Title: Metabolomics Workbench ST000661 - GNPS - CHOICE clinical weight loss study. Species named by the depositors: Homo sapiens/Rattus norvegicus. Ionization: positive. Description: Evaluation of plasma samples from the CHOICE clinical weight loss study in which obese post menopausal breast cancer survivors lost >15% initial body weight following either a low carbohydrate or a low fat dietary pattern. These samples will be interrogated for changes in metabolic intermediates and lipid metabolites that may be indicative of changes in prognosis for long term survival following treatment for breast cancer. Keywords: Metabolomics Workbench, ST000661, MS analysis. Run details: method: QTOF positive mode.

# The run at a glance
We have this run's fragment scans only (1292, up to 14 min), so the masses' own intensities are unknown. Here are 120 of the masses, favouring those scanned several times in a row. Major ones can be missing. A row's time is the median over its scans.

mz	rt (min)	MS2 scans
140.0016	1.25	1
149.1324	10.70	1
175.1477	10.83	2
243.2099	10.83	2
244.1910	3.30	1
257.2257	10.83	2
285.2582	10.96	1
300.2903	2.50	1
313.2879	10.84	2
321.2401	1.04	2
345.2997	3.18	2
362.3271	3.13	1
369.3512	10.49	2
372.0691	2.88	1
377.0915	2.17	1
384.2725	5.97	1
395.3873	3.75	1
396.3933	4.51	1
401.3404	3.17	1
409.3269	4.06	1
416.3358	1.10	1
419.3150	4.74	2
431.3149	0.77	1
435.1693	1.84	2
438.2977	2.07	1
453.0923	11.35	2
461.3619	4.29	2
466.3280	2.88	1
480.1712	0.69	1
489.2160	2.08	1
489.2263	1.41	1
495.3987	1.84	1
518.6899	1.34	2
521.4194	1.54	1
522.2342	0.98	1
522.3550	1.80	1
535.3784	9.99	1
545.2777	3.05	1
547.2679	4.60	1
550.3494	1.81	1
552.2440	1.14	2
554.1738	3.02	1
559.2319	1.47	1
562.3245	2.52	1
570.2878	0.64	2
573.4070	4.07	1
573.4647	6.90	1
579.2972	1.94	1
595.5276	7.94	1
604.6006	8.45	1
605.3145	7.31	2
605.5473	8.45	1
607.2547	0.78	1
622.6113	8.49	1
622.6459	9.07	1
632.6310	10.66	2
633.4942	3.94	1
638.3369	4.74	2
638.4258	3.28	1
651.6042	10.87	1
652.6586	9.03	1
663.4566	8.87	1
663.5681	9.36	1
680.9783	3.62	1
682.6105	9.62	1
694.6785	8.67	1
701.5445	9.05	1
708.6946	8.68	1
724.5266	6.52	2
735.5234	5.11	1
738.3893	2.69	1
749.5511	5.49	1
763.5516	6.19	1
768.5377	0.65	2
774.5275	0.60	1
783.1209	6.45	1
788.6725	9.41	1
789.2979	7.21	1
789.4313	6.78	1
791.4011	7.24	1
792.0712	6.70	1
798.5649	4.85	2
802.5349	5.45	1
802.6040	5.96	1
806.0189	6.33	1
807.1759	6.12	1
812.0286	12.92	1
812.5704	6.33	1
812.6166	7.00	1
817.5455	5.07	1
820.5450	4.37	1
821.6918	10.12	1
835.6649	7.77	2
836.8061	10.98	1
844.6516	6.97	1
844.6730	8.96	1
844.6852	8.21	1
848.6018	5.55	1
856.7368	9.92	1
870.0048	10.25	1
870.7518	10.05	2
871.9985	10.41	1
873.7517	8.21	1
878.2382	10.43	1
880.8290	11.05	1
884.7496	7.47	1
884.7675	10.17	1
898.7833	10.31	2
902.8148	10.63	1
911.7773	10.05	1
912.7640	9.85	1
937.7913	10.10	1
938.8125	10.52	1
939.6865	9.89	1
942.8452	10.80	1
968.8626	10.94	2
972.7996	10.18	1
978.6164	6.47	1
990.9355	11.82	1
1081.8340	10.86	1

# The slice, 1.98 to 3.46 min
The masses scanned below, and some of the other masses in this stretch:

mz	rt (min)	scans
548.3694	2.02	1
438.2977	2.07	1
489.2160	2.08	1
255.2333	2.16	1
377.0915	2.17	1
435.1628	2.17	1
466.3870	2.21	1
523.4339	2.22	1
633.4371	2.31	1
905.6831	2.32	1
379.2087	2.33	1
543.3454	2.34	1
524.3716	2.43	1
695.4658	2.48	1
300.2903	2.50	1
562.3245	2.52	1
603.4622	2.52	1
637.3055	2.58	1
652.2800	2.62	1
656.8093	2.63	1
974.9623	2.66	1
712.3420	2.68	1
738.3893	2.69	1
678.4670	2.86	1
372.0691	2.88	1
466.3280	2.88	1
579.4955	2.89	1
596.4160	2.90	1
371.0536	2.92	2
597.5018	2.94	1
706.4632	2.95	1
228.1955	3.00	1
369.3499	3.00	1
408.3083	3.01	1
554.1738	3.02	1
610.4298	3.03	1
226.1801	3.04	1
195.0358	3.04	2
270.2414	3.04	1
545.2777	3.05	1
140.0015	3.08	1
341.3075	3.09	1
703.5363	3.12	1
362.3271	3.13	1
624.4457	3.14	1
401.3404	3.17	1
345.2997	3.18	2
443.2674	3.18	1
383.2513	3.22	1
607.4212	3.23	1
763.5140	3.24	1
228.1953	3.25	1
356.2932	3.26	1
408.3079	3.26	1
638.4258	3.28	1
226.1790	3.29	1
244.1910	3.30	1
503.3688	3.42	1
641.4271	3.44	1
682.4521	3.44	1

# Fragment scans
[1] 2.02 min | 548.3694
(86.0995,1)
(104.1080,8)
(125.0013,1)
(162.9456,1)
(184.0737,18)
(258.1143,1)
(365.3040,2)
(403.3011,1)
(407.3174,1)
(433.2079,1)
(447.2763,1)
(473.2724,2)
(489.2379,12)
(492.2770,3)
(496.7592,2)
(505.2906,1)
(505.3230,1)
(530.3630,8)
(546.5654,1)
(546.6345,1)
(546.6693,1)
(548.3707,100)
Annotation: lysophosphatidylcholine; LPC 20:2; C28H54NO7P; [M+H]+. Double-bond position and branching are not determined.
Annotated peaks: 104.1080 C5H14NO+ | 184.0737 C5H15NO4P+ | 258.1143 C15H16NO3+ | 365.3040 C23H41O3+ (C5H14NO4P lost) | 407.3174 C25H43O4+ | 530.3630 C28H53NO6P+ (H2O lost) | 548.3707 C28H55NO7P+ (precursor)

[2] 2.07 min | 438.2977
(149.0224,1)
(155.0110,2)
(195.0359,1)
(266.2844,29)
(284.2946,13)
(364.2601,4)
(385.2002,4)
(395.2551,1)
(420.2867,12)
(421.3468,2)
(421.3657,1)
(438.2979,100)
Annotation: C21H44NO6P, [M+H]+: LPE O-16:1 or an isomer (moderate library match). Double-bond position and branching are not determined. (ether lysophosphatidylethanolamine).
Annotated peaks: 155.0110 C3H8O5P+ | 266.2844 C18H36N+ (C3H9O6P lost) | 284.2946 C18H38NO+ (C3H7O5P lost) | 364.2601 C18H39NO4P+ (C3H6O2 lost) | 420.2867 C21H43NO5P+ (H2O lost) | 438.2979 C21H45NO6P+ (precursor)

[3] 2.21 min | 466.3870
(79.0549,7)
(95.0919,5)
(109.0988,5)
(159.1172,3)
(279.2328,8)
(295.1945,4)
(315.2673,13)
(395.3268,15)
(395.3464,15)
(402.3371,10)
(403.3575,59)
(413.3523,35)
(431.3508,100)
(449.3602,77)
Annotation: The ion is C28H52NO4+.
Annotated peaks: 79.0549 C6H7+ | 279.2328 C18H31O2+ (C10H21NO2 lost) | 402.3371 C26H44NO2+ | 403.3575 C27H47O2+ (CH5NO2 lost) | 431.3508 C28H47O3+ (H2O + NH3 lost) | 449.3602 C28H49O4+ (NH3 lost)

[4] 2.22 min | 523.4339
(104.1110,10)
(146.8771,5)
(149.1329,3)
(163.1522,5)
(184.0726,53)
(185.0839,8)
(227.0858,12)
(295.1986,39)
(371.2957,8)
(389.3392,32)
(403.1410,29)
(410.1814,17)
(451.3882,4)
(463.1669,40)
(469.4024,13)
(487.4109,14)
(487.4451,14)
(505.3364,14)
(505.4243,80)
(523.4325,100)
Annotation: Losses from the precursor: H2O to 505.4243, 3 H2O to 469.4024. Formula: undetermined. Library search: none.

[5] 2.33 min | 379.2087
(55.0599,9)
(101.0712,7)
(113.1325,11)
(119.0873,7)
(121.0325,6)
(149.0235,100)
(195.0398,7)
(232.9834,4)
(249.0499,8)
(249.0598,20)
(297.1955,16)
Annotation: Ion C21H31O6+, likely [M+H]+ of C21H30O6; structure open. Class: Benzene and substituted derivatives. This scan alone may not settle the call.
Annotated peaks: 113.1325 C8H17+ | 149.0235 C8H5O3+

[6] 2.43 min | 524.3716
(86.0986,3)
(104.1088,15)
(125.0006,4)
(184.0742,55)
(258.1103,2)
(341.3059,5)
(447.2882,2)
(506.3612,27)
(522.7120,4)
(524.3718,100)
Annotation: LPC 18:0, C26H54NO7P, [M+H]+ (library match). Belongs to lysophosphatidylcholine.
Annotated peaks: 125.0006 C2H6O4P+ | 184.0742 C5H15NO4P+ | 258.1103 C8H21NO6P+ | 341.3059 C21H41O3+ (C5H14NO4P lost) | 447.2882 C23H44O6P+ | 506.3612 C26H53NO6P+ (H2O lost) | 524.3718 C26H55NO7P+ (precursor)

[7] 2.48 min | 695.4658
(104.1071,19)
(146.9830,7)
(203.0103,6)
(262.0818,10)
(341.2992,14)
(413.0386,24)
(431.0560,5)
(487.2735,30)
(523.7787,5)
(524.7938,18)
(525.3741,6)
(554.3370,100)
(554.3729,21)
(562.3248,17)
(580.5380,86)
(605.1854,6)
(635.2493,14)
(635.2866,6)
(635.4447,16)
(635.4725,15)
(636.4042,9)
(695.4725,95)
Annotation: Losses from the precursor: C2H4O2 to 635.4447. By mass alone: 104.1071 C5H14NO+. Often a marker: 104.1071 (choline); isomers are possible. Formula: undetermined. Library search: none.

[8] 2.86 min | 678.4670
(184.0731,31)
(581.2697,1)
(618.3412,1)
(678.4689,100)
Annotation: A weak lead: PC 27:1;O, C35H68NO9P, [M+H]+. This scan alone may not settle the call.
Annotated peaks: 184.0731 C5H15NO4P+ | 678.4689 C35H69NO9P+ (precursor)

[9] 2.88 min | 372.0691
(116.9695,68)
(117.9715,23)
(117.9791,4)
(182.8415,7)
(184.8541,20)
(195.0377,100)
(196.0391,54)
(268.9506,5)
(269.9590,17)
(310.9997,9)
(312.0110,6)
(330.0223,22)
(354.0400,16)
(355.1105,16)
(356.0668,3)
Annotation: Losses from the precursor: C3H6 to 330.0223, C6H8O6 to 196.0391. Formula: undetermined. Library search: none.

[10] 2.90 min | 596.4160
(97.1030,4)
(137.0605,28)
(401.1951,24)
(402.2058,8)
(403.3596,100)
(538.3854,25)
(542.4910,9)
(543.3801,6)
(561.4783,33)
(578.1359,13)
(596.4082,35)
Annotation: Ion C33H58NO8+, likely [M+NH4]+ of C33H54O8; structure open. This scan alone may not settle the call.
Annotated peaks: 137.0605 C8H9O2+ | 403.3596 C27H47O2+ (C6H11NO6 lost) | 538.3854 C31H54O7+•

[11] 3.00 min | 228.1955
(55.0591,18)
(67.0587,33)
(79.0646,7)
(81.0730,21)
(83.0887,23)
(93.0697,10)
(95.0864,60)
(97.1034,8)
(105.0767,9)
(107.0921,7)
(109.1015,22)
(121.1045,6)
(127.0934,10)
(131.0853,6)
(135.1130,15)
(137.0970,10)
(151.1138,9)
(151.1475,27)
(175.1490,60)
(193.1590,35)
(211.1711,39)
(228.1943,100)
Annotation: The ion is C13H26NO2+. This scan alone may not settle the call.

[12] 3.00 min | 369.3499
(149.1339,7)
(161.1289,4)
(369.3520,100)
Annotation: The ion is C27H45+. This scan alone may not settle the call.

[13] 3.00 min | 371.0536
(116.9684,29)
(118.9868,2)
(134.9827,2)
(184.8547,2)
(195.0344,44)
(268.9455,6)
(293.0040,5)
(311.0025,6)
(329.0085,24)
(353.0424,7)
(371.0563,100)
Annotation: Likely metal adduct ion.

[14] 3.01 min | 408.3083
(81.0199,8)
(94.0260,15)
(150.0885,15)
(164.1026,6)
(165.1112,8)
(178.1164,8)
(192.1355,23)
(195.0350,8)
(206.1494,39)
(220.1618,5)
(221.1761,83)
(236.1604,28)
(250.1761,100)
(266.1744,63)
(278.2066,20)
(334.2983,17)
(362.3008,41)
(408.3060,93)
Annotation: Ion formula probably C22H43NNaO4+. This scan alone may not settle the call.

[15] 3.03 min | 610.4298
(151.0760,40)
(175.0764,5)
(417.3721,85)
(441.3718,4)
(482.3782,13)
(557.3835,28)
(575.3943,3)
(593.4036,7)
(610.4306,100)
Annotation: Ion C34H60NO8+, likely [M+NH4]+ of C34H56O8; structure open. Class: Prenol lipids.
Annotated peaks: 151.0760 C9H11O2+ | 175.0764 C11H11O2+ | 417.3721 C28H49O2+ (C6H11NO6 lost) | 441.3718 C30H49O2+ (C4H11NO6 lost) | 482.3782 C32H50O3+• | 557.3835 C34H53O6+ (2 H2O + NH3 lost) | 593.4036 C34H57O8+ (NH3 lost) | 610.4306 C34H60NO8+ (precursor)
Ranked candidates for C34H56O8 [M+NH4]+: 0.19 Cc1c(OC2OC(C(=O)O)C(O)C(O)C2O)cc2c(c1C)OC(C)(CCCC(C)CCCC(C)CCCC(C)C)CC2 (in silico) | 0.81 none of these

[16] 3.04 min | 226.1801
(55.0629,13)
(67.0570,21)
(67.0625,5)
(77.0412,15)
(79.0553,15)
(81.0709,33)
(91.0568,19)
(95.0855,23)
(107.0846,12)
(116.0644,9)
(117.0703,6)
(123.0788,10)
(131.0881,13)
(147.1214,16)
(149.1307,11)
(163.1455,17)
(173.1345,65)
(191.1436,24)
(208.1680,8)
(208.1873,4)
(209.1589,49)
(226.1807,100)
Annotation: The ion is C13H24NO2+. This scan alone may not settle the call. Much of the strong signal is not assigned to this ion.

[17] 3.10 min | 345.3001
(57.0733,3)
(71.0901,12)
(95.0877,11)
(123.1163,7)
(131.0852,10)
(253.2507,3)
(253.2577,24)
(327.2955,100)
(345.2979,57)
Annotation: The ion is C20H41O4+. This scan alone may not settle the call. Much of the strong signal is not assigned to this ion.

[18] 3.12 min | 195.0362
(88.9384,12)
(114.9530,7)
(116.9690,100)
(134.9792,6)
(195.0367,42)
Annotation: Likely inorganic or metal-containing ion.

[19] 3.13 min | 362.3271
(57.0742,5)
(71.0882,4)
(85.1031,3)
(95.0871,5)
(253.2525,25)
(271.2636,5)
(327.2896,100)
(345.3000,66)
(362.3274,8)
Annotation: Probably MG 17:0, C20H40O4, as [M+NH4]+.
Annotated peaks: 253.2525 C17H33O+ | 271.2636 C17H35O2+ (C3H9NO2 lost) | 327.2896 C20H39O3+ (H2O + NH3 lost) | 345.3000 C20H41O4+ (NH3 lost) | 362.3274 C20H44NO4+ (precursor)

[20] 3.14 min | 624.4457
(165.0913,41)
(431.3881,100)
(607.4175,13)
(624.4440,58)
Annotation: Ion C35H62NO8+, likely [M+NH4]+ of C35H58O8; structure open. Class: Prenol lipids.
Annotated peaks: 165.0913 C10H13O2+ | 431.3881 C29H51O2+ (C6H11NO6 lost) | 607.4175 C35H59O8+ (NH3 lost) | 624.4440 C35H62NO8+ (precursor)
Ranked candidates for C35H58O8 [M+NH4]+: 0.23 Cc1c(C)c2c(c(C)c1OC1OC(C(=O)O)C(O)C(O)C1O)CCC(C)(CCCC(C)CCCC(C)CCCC(C)C)O2 (in silico) | 0.77 none of these

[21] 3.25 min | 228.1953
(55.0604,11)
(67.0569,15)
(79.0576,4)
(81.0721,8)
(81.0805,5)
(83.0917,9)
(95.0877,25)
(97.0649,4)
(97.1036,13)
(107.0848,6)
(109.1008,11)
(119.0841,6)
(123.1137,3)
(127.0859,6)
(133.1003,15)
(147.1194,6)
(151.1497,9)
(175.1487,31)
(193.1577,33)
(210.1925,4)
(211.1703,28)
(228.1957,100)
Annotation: The ion is C13H26NO2+. Class: Fatty Acyls.
Annotated peaks: 97.0649 C6H9O+ (C7H17NO lost) | 107.0848 C8H11+ | 109.1008 C8H13+ (C5H13NO2 lost) | 133.1003 C10H13+ | 175.1487 C13H19+ (2 H2O + NH3 lost) | 193.1577 C13H21O+ (H2O + NH3 lost) | 211.1703 C13H23O2+ (NH3 lost) | 228.1957 C13H26NO2+ (precursor)

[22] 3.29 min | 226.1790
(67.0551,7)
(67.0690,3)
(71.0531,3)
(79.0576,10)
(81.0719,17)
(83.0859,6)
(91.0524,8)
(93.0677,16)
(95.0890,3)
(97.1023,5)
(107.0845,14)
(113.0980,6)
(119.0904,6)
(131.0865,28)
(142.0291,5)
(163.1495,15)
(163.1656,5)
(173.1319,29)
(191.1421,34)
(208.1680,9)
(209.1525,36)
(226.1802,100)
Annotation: The ion is C13H24NO2+. This scan alone may not settle the call.
Annotated peaks: 67.0551 C5H7+ (C8H17NO2 lost) | 83.0859 C6H11+ (C7H13NO2 lost) | 97.1023 C7H13+ (C6H11NO2 lost) | 131.0865 C10H11+ | 173.1319 C13H17+ (2 H2O + NH3 lost) | 191.1421 C13H19O+ (H2O + NH3 lost) | 209.1525 C13H21O2+ (NH3 lost) | 226.1802 C13H24NO2+ (precursor)

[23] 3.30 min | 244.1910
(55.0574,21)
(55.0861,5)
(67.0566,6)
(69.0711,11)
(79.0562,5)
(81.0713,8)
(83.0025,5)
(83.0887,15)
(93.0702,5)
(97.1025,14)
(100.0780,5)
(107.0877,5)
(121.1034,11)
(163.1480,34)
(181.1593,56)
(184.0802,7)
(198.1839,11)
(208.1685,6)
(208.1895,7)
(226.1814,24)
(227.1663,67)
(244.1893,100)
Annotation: The ion is C13H26NO3+. Another ion of the same compound would help confirm this.

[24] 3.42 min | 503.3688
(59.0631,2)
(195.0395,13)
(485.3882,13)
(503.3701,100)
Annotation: The ion is C29H52NaO5+. Another ion of the same compound would help confirm this.

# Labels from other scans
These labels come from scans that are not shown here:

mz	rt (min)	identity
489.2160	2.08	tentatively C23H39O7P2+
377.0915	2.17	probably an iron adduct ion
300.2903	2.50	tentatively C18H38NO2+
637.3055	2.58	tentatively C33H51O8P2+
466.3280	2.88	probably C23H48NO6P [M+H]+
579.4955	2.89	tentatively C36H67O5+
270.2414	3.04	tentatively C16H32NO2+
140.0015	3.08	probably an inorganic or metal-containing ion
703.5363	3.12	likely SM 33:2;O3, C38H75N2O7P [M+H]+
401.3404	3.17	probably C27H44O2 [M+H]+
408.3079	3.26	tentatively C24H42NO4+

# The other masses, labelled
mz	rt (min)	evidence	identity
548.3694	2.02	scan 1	LPC 20:2, C28H54NO7P [M+H]+
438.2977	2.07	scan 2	tentatively LPE O-16:1 or an isomer, C21H44NO6P [M+H]+
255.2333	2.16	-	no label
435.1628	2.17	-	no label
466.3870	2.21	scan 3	C28H52NO4+
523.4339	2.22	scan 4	no label
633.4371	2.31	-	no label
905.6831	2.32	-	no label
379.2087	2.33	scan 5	probably C21H30O6 [M+H]+
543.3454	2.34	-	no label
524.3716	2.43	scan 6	putatively LPC 18:0, C26H54NO7P [M+H]+
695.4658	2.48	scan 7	no label
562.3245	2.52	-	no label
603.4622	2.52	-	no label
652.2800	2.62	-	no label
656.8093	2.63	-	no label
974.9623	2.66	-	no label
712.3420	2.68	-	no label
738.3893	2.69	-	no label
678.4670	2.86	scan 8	tentatively PC 27:1;O, C35H68NO9P [M+H]+
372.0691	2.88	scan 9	no label
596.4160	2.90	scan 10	probably C33H54O8 [M+NH4]+
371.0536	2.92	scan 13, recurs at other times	probably a metal adduct ion (perhaps background, or a peak's tail)
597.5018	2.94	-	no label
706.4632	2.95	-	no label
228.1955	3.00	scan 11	probably C13H26NO2+
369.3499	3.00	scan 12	probably C27H45+
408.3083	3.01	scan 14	tentatively C22H43NNaO4+
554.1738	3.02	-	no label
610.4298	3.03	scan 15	probably C34H56O8 [M+NH4]+
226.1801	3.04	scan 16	probably C13H24NO2+ (the spectrum may be mixed)
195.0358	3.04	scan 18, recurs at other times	probably an inorganic or metal-containing ion (perhaps background, or a peak's tail)
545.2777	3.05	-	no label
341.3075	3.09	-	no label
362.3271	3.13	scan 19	likely MG 17:0, C20H40O4 [M+NH4]+
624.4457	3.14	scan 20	probably C35H58O8 [M+NH4]+
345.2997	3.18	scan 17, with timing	probably [M+H]+ of the molecule that gives 362.3271 (likely MG 17:0)
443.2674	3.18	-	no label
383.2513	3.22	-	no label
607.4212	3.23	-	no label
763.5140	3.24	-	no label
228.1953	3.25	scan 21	C13H26NO2+
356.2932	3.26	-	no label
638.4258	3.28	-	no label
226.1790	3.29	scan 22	probably C13H24NO2+
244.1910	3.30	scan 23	probably C13H26NO3+
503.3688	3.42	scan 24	probably C29H52NaO5+
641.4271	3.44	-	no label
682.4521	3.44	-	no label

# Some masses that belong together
- At 3.13 min, 2 masses probably come from one molecule, likely MG 17:0 (C20H40O4): 362.3271 [M+NH4]+ and 345.2997 [M+H]+.